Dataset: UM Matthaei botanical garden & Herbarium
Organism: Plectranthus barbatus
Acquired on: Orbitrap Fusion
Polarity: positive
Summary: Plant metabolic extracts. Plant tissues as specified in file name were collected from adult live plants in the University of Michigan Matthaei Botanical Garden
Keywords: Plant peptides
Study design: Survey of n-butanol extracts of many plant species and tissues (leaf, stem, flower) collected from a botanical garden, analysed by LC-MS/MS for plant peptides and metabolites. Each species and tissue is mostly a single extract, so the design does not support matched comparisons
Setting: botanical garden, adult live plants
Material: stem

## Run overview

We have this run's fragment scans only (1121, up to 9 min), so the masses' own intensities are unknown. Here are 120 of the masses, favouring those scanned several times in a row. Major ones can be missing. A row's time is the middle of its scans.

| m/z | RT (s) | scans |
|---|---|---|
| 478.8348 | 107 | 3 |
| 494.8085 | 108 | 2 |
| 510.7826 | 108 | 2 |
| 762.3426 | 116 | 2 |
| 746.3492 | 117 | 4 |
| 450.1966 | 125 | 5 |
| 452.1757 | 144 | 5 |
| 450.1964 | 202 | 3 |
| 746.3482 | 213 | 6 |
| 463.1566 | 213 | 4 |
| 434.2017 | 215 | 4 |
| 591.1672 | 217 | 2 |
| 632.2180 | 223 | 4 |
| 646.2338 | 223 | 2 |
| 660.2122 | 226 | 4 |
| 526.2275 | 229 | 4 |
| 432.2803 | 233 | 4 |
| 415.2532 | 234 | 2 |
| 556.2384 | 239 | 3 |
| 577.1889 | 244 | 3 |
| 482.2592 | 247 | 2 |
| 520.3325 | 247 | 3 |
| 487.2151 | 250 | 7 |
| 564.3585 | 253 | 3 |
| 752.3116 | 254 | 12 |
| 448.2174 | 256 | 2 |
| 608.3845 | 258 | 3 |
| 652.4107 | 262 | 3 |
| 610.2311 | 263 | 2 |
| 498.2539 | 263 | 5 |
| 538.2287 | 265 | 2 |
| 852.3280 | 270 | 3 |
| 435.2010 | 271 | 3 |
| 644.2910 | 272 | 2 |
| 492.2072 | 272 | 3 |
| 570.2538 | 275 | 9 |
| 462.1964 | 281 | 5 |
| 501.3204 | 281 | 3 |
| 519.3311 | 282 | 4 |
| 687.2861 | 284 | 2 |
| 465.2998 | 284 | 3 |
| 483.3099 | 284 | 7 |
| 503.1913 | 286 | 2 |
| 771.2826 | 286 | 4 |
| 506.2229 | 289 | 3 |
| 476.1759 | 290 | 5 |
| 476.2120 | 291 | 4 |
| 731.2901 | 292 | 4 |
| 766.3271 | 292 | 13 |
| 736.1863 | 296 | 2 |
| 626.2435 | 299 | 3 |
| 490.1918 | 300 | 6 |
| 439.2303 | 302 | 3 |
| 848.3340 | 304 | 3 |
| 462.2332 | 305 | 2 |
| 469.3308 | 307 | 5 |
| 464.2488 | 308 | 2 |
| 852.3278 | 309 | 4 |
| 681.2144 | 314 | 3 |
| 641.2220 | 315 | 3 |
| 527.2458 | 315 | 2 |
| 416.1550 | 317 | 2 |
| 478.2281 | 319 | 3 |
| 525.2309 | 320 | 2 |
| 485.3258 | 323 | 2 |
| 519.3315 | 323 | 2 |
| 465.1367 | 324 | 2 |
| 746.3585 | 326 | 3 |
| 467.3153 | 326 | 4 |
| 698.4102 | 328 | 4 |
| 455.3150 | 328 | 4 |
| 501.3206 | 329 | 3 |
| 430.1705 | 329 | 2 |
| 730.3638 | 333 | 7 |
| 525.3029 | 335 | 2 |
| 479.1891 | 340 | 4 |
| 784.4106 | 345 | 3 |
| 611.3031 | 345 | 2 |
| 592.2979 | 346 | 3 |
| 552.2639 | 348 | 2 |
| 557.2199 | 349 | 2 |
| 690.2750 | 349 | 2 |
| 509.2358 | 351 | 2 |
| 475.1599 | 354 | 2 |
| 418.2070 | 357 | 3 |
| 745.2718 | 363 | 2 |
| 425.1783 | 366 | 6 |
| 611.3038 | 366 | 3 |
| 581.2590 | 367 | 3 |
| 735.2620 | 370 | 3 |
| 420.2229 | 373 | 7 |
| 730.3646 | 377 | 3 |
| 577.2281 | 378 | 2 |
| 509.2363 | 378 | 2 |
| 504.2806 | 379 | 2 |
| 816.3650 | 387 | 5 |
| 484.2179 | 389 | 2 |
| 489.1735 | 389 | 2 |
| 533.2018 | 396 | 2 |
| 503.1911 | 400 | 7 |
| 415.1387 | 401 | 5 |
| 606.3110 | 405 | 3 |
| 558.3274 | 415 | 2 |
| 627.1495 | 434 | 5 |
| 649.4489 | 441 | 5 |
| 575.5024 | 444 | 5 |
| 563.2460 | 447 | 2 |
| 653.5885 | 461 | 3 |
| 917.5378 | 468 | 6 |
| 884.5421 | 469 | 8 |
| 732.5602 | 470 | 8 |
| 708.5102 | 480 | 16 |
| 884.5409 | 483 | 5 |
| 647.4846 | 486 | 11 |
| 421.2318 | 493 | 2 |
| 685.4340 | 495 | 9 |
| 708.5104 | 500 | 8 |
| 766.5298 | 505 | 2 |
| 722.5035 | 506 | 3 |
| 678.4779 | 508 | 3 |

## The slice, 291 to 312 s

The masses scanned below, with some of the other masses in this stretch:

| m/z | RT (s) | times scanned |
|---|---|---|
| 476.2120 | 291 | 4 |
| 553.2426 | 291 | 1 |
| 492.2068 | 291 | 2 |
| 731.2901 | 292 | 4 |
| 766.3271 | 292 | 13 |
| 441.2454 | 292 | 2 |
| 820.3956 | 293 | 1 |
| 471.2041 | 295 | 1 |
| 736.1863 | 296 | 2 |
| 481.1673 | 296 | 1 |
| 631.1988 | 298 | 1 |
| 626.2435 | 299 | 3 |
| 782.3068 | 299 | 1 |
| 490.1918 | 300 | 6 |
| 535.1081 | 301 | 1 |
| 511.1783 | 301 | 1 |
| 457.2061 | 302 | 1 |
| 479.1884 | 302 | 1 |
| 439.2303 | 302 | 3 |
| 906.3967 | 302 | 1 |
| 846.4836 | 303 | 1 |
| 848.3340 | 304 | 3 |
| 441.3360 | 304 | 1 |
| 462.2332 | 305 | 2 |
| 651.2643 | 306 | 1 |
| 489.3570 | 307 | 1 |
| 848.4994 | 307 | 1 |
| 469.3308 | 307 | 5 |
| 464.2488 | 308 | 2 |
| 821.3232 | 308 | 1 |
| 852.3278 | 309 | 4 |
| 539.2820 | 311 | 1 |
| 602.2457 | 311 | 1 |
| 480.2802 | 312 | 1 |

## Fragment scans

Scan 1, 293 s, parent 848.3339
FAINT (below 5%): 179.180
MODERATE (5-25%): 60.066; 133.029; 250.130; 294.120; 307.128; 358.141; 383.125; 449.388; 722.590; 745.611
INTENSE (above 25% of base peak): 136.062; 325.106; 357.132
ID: Best ion formula, uncertain: C41H54NO18+. A better scan would help confirm this.

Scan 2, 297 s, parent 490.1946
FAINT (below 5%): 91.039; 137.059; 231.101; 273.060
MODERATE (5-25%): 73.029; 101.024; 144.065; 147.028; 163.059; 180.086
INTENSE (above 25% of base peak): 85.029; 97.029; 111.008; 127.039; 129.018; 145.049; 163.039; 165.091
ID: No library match. No formula scored well. Small ions: 147.028 C5H7O5+, 145.049 C6H9O4+, 144.065 C6H10NO3+, 129.018 C5H5O4+, 127.039 C6H7O3+, 111.008 C5H3O3+, 101.024 C4H5O3+, 97.029 C5H5O2+, 85.029 C4H5O2+.

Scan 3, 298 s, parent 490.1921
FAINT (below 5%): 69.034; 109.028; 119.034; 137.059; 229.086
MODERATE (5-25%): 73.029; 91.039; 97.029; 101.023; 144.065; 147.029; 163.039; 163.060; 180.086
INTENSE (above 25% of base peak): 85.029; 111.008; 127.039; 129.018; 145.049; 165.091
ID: C21H32NO12+; most likely C21H28O12 as [M+NH4]+. No structure assigned.
Peaks:
- 69.034 = C4H5O+
- 73.029 = C3H5O2+
- 85.029 = C4H5O2+
- 91.039 = C3H7O3+
- 97.029 = C5H5O2+
- 101.023 = C4H5O3+
- 109.028 = C6H5O2+
- 111.008 = C5H3O3+
- 119.034 = C4H7O4+
- 127.039 = C6H7O3+
- 129.018 = C5H5O4+
- 137.059 = C8H9O2+
- 145.049 = C6H9O4+
- 147.029 = C5H7O5+
- 163.039 = C9H7O3+
- 163.060 = C6H11O5+
- 165.091 = C10H13O2+
- 180.086 = C6H14NO5+
- 229.086 = C14H13O3+

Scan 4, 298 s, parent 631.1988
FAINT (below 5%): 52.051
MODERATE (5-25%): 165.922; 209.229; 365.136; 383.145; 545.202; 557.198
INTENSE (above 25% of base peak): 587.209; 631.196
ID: C29H36NaO14+; most likely C29H36O14 as [M+Na]+. No structure assigned.
Peaks:
- 365.136 = C20H22NaO5+
- 545.202 = C28H33O11+
- 557.198 = C27H34NaO11+
- 587.209 = C28H36NaO12+
- 631.196 = C29H36NaO14+ precursor

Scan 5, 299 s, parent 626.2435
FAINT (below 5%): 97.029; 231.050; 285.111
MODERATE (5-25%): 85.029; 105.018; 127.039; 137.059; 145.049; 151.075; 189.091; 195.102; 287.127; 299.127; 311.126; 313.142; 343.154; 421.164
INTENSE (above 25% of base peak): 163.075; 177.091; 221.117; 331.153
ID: Comes out with scan 4, and the two masses fit one molecule, C29H36O14, as [M+Na]+ there and [M+NH4]+ here. The ion is then C29H40NO14+.
Peaks:
- 85.029 = C4H5O2+
- 97.029 = C5H5O2+
- 105.018 = C3H5O4+
- 127.039 = C6H7O3+
- 137.059 = C8H9O2+
- 145.049 = C6H9O4+
- 151.075 = C9H11O2+
- 163.075 = C10H11O2+
- 177.091 = C11H13O2+
- 189.091 = C12H13O2+
- 195.102 = C11H15O3+
- 221.117 = C13H17O3+
- 231.050 = C9H11O7+
- 285.111 = C17H17O4+
- 287.127 = C17H19O4+
- 299.127 = C18H19O4+
- 313.142 = C19H21O4+
- 331.153 = C19H23O5+
- 343.154 = C20H23O5+
Ranked candidates for C29H36O14 [M+NH4]+:
- COc1cc(C2Oc3c(OC)cc(CCCO)cc3C2COC2OC(COC(=O)CC(=O)O)C(O)C(O)C2O)ccc1O (in silico) (19%)
- other (81%)

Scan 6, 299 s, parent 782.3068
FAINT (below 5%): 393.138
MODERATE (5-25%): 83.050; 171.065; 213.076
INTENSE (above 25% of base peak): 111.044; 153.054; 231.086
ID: C33H52NO20+; most likely C33H48O20 as [M+NH4]+. No structure assigned.
Peaks:
- 83.050 = C5H7O+
- 111.044 = C6H7O2+
- 153.054 = C8H9O3+
- 171.065 = C8H11O4+
- 213.076 = C10H13O5+
- 231.086 = C10H15O6+
- 393.138 = C16H25O11+

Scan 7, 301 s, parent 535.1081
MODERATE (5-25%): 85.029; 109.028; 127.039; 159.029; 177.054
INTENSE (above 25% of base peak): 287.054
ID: Likely UNII-Y21Y84KXUM, O=C(O)CC(=O)OCC1OC(Oc2c(-c3ccc(O)cc3)oc3cc(O)cc(O)c3c2=O)C(O)C(O)C1O or a close isomer (C24H22O14, [M+H]+).
Peaks:
- 85.029 = C4H5O2+
- 109.028 = C6H5O2+
- 127.039 = C6H7O3+
- 159.029 = C6H7O5+
- 177.054 = C10H9O3+
- 287.054 = C15H11O6+

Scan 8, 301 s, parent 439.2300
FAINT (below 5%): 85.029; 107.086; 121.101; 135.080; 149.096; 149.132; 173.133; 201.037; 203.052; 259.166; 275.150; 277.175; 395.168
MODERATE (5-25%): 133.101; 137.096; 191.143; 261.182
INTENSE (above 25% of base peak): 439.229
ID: C21H36NaO8+; most likely C21H36O8 as [M+Na]+. No structure assigned. A better scan would help confirm this.
Peaks:
- 85.029 = C4H5O2+
- 107.086 = C8H11+
- 121.101 = C9H13+
- 133.101 = C10H13+
- 135.080 = C9H11O+
- 137.096 = C9H13O+
- 149.096 = C10H13O+
- 149.132 = C11H17+
- 173.133 = C13H17+
- 191.143 = C13H19O+
- 201.037 = C6H10NaO6+
- 203.052 = C6H12NaO6+
- 259.166 = C15H24NaO2+
- 261.182 = C15H26NaO2+
- 275.150 = C13H23O6+
- 395.168 = C18H28NaO8+
- 439.229 = C21H36NaO8+ precursor

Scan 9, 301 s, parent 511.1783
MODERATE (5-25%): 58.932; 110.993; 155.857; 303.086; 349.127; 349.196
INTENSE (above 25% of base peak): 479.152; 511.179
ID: Best ion formula, uncertain: C22H32NaO12+.
Peaks:
- 349.127 = C18H21O7+
- 479.152 = C21H28NaO11+
- 511.179 = C22H32NaO12+ precursor

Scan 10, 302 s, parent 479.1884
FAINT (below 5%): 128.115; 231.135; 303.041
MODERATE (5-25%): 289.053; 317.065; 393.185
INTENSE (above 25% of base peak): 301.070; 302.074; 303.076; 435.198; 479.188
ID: C22H32NaO10+; most likely C22H32O10 as [M+Na]+. No structure assigned.

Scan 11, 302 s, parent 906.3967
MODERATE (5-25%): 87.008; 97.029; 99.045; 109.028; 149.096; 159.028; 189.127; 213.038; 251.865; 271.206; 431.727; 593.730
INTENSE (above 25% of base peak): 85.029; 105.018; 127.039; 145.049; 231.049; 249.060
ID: Best ion formula, uncertain: C41H64NO21+.
Peaks:
- 85.029 = C4H5O2+
- 87.008 = C3H3O3+
- 97.029 = C5H5O2+
- 99.045 = C5H7O2+
- 105.018 = C3H5O4+
- 109.028 = C6H5O2+
- 127.039 = C6H7O3+
- 145.049 = C6H9O4+
- 149.096 = C10H13O+
- 159.028 = C6H7O5+
- 189.127 = C13H17O+
- 231.049 = C9H11O7+
- 249.060 = C9H13O8+
- 271.206 = C19H27O+

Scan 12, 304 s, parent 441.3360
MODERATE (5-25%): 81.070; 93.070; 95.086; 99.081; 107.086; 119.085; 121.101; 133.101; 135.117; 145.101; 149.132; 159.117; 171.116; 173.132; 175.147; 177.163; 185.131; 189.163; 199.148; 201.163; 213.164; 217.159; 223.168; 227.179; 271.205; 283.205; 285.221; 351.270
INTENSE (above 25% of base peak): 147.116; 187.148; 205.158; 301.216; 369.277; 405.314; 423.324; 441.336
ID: Ion formula C29H45O3+; adduct and structure open.
Peaks:
- 81.070 = C6H9+
- 93.070 = C7H9+
- 95.086 = C7H11+
- 99.081 = C6H11O+
- 107.086 = C8H11+
- 119.085 = C9H11+
- 121.101 = C9H13+
- 133.101 = C10H13+
- 135.117 = C10H15+
- 145.101 = C11H13+
- 147.116 = C11H15+
- 149.132 = C11H17+
- 159.117 = C12H15+
- 171.116 = C13H15+
- 173.132 = C13H17+
- 175.147 = C13H19+
- 177.163 = C13H21+
- 185.131 = C14H17+
- 187.148 = C14H19+
- 189.163 = C14H21+
- 199.148 = C15H19+
- 201.163 = C15H21+
- 205.158 = C14H21O+
- 213.164 = C16H21+
- 217.159 = C15H21O+
- 227.179 = C17H23+
- 271.205 = C19H27O+
- 285.221 = C20H29O+
- 301.216 = C20H29O2+
- 405.314 = C29H41O+
- 441.336 = C29H45O3+ precursor

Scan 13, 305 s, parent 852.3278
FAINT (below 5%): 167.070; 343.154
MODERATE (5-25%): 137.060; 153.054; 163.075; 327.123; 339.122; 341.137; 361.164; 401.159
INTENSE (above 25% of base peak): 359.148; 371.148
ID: C40H54NO19+; most likely C40H50O19 as [M+NH4]+. No structure assigned.
Peaks:
- 137.060 = C8H9O2+
- 153.054 = C8H9O3+
- 163.075 = C10H11O2+
- 167.070 = C9H11O3+
- 327.123 = C19H19O5+
- 339.122 = C20H19O5+
- 341.137 = C20H21O5+
- 343.154 = C20H23O5+
- 359.148 = C20H23O6+
- 361.164 = C20H25O6+
- 371.148 = C21H23O6+
- 401.159 = C22H25O7+

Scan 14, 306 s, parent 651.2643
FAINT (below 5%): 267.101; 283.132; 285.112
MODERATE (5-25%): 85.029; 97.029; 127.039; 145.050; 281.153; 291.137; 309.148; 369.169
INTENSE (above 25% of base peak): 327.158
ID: Ion formula C32H43O14+; adduct and structure open.
Peaks:
- 85.029 = C4H5O2+
- 97.029 = C5H5O2+
- 127.039 = C6H7O3+
- 145.050 = C6H9O4+
- 267.101 = C17H15O3+
- 281.153 = C19H21O2+
- 285.112 = C17H17O4+
- 291.137 = C20H19O2+
- 309.148 = C20H21O3+
- 327.158 = C20H23O4+
- 369.169 = C22H25O5+

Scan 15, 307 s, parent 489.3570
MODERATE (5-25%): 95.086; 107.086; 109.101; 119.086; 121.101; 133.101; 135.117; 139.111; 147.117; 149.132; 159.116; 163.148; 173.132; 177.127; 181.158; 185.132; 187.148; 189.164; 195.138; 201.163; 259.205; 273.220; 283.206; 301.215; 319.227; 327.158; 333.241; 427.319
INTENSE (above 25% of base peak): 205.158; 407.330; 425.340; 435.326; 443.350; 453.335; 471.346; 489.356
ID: Ion formula C30H49O5+; adduct and structure open. Class: Prenol lipids.
Peaks:
- 95.086 = C7H11+
- 107.086 = C8H11+
- 109.101 = C8H13+
- 119.086 = C9H11+
- 121.101 = C9H13+
- 133.101 = C10H13+
- 135.117 = C10H15+
- 139.111 = C9H15O+
- 147.117 = C11H15+
- 149.132 = C11H17+
- 159.116 = C12H15+
- 163.148 = C12H19+
- 173.132 = C13H17+
- 177.127 = C12H17O+
- 181.158 = C12H21O+
- 185.132 = C14H17+
- 187.148 = C14H19+
- 189.164 = C14H21+
- 195.138 = C12H19O2+
- 201.163 = C15H21+
- 205.158 = C14H21O+
- 259.205 = C18H27O+
- 273.220 = C19H29O+
- 283.206 = C20H27O+
- 301.215 = C20H29O2+
- 319.227 = C20H31O3+
- 407.330 = C29H43O+
- 425.340 = C29H45O2+
- 435.326 = C30H43O2+
- 453.335 = C30H45O3+
- 471.346 = C30H47O4+
- 489.356 = C30H49O5+ precursor

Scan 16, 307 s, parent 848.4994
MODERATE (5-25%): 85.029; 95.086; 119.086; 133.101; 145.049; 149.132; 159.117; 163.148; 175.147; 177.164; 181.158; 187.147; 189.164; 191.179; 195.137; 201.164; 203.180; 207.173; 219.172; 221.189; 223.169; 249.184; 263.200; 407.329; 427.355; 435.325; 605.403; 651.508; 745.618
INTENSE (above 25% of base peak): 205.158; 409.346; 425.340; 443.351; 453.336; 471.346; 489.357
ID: C42H74NO16+; most likely C42H70O16 as [M+NH4]+. No structure assigned.
Peaks:
- 85.029 = C4H5O2+
- 95.086 = C7H11+
- 119.086 = C9H11+
- 133.101 = C10H13+
- 145.049 = C6H9O4+
- 149.132 = C11H17+
- 159.117 = C12H15+
- 163.148 = C12H19+
- 177.164 = C13H21+
- 181.158 = C12H21O+
- 189.164 = C14H21+
- 191.179 = C14H23+
- 195.137 = C12H19O2+
- 201.164 = C15H21+
- 203.180 = C15H23+
- 205.158 = C14H21O+
- 221.189 = C15H25O+
- 223.169 = C14H23O2+
- 249.184 = C16H25O2+
- 263.200 = C17H27O2+
- 409.346 = C29H45O+
- 425.340 = C29H45O2+
- 435.325 = C30H43O2+
- 443.351 = C29H47O3+
- 453.336 = C30H45O3+
- 471.346 = C30H47O4+
- 489.357 = C30H49O5+
- 605.403 = C35H57O8+

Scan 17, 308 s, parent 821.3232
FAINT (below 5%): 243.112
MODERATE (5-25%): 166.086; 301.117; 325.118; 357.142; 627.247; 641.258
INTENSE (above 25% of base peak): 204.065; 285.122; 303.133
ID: C41H49N4O14+; most likely C41H48N4O14 as [M+H]+. No structure assigned. Class: Tetrapyrroles and derivatives.
Peaks:
- 166.086 = C9H12NO2+
- 204.065 = C11H10NO3+
- 243.112 = C14H15N2O2+
- 285.122 = C16H17N2O3+
- 301.117 = C16H17N2O4+
- 303.133 = C16H19N2O4+
- 325.118 = C18H17N2O4+
Ranked candidates:
- COC(=O)C1C(=O)c2c([nH]c(Cc3[nH]c(C=O)c(C)c3CCOC3OC(CO)C(O)C(O)C3O)c2C)C1c1[nH]c(C=C2NC(=O)C(C3CO3)=C2C)c(C)c1CCC(=O)O as [M+H]+ (in silico) (10%)
- Ep-PxB-2, COC(=O)C1C(=O)c2c([nH]c(Cc3[nH]c(C=O)c(C)c3CCOC3OC(CO)C(O)C(O)C3O)c2C)C1c1[nH]c(C=C2NC(=O)C(C(O)CO)=C2C)c(C)c1CCC(=O)O as [M+H-H2O]+ (4%)
- COC(=O)C1C(=O)c2c([nH]c(Cc3[nH]c(C=O)c(C)c3CCOC3OC(CO)C=C(O)C3O)c2C)C1c1[nH]c(C=C2NC(=O)C(C(O)CO)=C2C)c(C)c1CCC(=O)O as [M+H]+ (in silico) (3%)
- other (83%)

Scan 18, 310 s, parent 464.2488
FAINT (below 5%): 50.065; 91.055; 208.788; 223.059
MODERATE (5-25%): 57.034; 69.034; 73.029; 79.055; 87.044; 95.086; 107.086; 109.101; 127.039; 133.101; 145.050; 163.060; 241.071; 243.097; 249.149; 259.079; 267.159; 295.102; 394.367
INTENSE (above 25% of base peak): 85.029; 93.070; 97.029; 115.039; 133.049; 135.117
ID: C21H38NO10+; most likely C21H34O10 as [M+NH4]+. No structure assigned.
Peaks:
- 57.034 = C3H5O+
- 69.034 = C4H5O+
- 73.029 = C3H5O2+
- 79.055 = C6H7+
- 85.029 = C4H5O2+
- 87.044 = C4H7O2+
- 91.055 = C7H7+
- 93.070 = C7H9+
- 95.086 = C7H11+
- 97.029 = C5H5O2+
- 107.086 = C8H11+
- 109.101 = C8H13+
- 115.039 = C5H7O3+
- 127.039 = C6H7O3+
- 133.049 = C5H9O4+
- 133.101 = C10H13+
- 135.117 = C10H15+
- 145.050 = C6H9O4+
- 163.060 = C6H11O5+
- 223.059 = C11H11O5+
- 241.071 = C11H13O6+
- 249.149 = C15H21O3+
- 267.159 = C15H23O4+
- 295.102 = C11H19O9+
Ranked candidates for C21H34O10 [M+NH4]+:
- CC1(C)C2CC=C(COC3OC(COC4OCC(O)(CO)C4O)C(O)C(O)C3O)C1C2 (7%)
- CC1(C)C2CC=C(COC3OC(COC4OC(CO)C(O)C4O)C(O)C(O)C3O)C1C2 (6%)
- CC1(C)C2C=C(COC3OC(COC4OCC(O)(CO)C4O)C(O)C(O)C3O)CC1C2 (6%)
- CC1(C)C2CC=C(COC3OC(COC4OCC(O)C(O)C4O)C(O)C(O)C3O)C1C2 (5%)
- other (76%)

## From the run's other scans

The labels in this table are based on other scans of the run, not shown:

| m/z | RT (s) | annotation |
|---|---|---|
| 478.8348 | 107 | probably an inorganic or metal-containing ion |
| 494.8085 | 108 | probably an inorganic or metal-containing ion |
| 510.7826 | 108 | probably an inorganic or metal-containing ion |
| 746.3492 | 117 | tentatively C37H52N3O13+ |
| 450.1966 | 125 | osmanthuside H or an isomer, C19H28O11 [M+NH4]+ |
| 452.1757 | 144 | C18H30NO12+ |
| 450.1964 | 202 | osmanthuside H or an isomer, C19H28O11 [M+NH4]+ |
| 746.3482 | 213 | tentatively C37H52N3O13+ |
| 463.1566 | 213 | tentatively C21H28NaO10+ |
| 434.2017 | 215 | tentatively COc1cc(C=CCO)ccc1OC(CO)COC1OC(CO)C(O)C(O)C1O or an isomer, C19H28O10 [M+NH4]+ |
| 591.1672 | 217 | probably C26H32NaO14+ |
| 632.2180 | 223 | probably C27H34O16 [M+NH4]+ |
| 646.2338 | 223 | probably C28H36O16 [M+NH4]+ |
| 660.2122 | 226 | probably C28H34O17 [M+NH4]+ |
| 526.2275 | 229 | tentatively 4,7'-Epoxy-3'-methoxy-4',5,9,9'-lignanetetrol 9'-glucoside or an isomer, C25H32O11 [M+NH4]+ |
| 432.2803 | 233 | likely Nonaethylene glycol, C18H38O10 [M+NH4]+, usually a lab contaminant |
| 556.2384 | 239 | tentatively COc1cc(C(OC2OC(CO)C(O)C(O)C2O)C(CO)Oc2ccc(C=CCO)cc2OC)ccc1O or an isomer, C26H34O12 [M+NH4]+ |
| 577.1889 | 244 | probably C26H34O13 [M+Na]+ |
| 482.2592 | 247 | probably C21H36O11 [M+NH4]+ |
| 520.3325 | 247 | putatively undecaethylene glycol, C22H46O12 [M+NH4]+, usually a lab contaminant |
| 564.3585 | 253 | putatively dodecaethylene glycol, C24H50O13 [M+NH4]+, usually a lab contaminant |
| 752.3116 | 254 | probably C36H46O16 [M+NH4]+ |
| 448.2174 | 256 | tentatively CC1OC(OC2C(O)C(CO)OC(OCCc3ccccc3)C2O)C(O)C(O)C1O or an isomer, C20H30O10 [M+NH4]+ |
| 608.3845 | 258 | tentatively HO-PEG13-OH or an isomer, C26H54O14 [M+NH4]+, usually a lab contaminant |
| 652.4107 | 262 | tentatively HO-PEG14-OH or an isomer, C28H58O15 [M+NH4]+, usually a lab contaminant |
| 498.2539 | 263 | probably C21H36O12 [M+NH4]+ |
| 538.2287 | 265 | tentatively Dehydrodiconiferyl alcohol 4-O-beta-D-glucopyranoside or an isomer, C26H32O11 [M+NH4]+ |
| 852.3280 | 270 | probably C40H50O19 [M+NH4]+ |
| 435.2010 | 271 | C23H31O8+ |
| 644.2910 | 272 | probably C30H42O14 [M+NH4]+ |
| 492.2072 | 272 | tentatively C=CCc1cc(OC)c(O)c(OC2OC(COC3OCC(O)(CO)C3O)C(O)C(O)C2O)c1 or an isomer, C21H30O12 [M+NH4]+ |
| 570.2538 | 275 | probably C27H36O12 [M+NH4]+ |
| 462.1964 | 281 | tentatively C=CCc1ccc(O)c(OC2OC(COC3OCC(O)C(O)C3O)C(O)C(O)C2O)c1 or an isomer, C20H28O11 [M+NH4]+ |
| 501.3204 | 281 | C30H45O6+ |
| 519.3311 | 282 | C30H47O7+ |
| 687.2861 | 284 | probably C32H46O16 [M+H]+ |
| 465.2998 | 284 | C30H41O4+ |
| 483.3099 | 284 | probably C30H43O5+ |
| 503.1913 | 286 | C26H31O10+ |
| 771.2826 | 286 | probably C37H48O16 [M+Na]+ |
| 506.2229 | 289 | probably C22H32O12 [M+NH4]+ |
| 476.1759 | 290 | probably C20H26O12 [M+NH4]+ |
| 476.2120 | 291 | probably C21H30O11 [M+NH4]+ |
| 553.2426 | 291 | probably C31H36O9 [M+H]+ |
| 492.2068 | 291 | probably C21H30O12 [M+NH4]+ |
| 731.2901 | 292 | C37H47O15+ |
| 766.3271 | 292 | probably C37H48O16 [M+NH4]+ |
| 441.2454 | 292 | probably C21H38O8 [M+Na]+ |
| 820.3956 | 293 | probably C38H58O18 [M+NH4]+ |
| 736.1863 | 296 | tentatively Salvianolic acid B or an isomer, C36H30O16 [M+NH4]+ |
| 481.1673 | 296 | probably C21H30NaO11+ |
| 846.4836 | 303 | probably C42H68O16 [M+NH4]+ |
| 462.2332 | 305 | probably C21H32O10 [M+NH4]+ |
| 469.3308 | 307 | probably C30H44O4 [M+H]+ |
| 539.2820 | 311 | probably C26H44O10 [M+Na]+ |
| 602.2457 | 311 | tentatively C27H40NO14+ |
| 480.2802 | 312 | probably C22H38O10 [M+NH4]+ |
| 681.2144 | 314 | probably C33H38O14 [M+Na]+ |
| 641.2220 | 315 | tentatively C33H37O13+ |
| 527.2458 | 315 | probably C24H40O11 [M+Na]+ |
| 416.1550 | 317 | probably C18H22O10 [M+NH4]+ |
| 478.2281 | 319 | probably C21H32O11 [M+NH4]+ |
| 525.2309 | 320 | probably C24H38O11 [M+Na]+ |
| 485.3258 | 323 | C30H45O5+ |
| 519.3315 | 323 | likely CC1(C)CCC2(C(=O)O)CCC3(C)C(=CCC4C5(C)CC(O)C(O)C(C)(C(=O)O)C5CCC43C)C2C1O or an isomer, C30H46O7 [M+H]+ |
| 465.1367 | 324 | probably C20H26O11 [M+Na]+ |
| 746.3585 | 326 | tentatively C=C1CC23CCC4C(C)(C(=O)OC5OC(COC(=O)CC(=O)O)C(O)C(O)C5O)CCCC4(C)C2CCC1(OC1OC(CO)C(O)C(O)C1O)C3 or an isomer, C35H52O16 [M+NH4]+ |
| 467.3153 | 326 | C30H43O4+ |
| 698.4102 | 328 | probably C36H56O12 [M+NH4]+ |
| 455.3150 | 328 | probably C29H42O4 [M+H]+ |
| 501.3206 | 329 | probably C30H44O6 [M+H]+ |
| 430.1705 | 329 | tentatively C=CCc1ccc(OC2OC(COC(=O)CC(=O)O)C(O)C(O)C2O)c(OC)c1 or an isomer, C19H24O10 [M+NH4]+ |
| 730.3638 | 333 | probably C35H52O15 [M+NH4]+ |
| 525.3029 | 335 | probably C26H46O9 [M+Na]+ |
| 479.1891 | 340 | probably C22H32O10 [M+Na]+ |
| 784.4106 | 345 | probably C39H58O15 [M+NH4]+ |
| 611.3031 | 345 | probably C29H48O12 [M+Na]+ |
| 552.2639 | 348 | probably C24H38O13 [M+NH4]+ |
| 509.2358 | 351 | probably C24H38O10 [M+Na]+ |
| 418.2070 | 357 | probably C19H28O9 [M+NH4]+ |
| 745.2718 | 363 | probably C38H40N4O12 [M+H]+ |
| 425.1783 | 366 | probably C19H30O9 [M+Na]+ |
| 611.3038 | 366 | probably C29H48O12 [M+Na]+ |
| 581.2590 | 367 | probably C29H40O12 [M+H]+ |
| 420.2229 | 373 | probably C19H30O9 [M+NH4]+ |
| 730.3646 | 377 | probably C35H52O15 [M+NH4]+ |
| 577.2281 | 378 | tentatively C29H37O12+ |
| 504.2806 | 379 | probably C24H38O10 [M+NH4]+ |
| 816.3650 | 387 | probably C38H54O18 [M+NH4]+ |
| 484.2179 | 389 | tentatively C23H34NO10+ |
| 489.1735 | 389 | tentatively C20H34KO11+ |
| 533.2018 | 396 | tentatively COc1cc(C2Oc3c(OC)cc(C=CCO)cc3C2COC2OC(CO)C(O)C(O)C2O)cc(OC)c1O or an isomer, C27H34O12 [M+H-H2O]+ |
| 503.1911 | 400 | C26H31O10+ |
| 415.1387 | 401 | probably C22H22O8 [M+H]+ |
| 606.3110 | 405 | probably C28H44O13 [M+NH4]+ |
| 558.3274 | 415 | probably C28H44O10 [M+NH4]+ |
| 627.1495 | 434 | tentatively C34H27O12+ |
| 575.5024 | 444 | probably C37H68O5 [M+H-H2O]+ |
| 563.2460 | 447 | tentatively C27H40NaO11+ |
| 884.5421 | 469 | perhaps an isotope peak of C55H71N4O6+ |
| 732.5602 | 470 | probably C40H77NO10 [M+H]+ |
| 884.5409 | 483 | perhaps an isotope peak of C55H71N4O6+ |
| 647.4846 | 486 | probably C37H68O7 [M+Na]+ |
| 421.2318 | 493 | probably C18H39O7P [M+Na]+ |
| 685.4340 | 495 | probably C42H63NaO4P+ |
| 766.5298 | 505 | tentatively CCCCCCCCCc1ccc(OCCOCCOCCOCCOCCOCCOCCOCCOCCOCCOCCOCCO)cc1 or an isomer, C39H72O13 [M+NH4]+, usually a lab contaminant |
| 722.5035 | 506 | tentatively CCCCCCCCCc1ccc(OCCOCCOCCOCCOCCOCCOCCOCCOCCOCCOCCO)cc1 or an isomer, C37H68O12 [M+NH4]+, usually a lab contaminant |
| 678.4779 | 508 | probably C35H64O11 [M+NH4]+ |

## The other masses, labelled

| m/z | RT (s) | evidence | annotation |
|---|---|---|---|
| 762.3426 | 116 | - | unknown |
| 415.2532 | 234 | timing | probably [M+H]+ of the molecule that gives 432.2803 (likely Nonaethylene glycol), usually a lab contaminant |
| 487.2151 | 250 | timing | probably [M+Na]+ of the molecule that gives 482.2592 (C21H36O11) |
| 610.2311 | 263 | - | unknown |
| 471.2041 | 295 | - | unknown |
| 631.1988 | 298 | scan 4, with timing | probably [M+Na]+ of the molecule that gives 626.2435 (C29H36O14) |
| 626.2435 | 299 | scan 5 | probably C29H36O14 [M+NH4]+ |
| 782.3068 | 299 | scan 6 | probably C33H48O20 [M+NH4]+ |
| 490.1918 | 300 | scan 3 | probably C21H28O12 [M+NH4]+ |
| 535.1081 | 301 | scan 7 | likely UNII-Y21Y84KXUM or an isomer, C24H22O14 [M+H]+ |
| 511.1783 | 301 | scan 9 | tentatively C22H32NaO12+ |
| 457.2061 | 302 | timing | probably [M+H]+ of the molecule that gives 479.1884 (C22H32O10) |
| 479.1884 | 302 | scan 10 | probably C22H32O10 [M+Na]+ |
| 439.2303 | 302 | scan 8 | probably C21H36O8 [M+Na]+ |
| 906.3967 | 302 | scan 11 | tentatively C41H64NO21+ |
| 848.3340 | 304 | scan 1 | tentatively C41H54NO18+ |
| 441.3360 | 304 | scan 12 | C29H45O3+ |
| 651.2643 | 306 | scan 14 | C32H43O14+ |
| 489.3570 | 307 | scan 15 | C30H49O5+ |
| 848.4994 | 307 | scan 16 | probably C42H70O16 [M+NH4]+ |
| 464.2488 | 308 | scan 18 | probably C21H34O10 [M+NH4]+ |
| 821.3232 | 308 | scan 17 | probably C41H48N4O14 [M+H]+ |
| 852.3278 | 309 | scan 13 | probably C40H50O19 [M+NH4]+ |
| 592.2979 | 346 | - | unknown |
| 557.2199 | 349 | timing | probably [M+Na]+ of the molecule that gives 552.2639 (C24H38O13) |
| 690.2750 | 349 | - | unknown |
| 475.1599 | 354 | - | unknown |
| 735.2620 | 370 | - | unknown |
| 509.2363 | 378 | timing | probably [M+Na]+ of the molecule that gives 504.2806 (C24H38O10) |
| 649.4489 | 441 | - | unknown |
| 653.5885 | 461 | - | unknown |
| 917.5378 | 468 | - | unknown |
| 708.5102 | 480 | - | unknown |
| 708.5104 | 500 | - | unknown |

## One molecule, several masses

- At 233 s, 2 masses probably come from one molecule, likely Nonaethylene glycol (C18H38O10), usually a lab contaminant: 432.2803 [M+NH4]+ and 415.2532 [M+H]+.
- At 247 s, 2 masses probably come from one molecule, C21H36O11: 482.2592 [M+NH4]+ and 487.2151 [M+Na]+.
- At 299 s, 2 masses probably come from one molecule, C29H36O14: 626.2435 [M+NH4]+ and 631.1988 [M+Na]+.
- At 302 s, 2 masses probably come from one molecule, C22H32O10: 479.1884 [M+Na]+ and 457.2061 [M+H]+.
- At 348 s, 2 masses probably come from one molecule, C24H38O13: 552.2639 [M+NH4]+ and 557.2199 [M+Na]+.
- At 379 s, 2 masses probably come from one molecule, C24H38O10: 504.2806 [M+NH4]+ and 509.2363 [M+Na]+.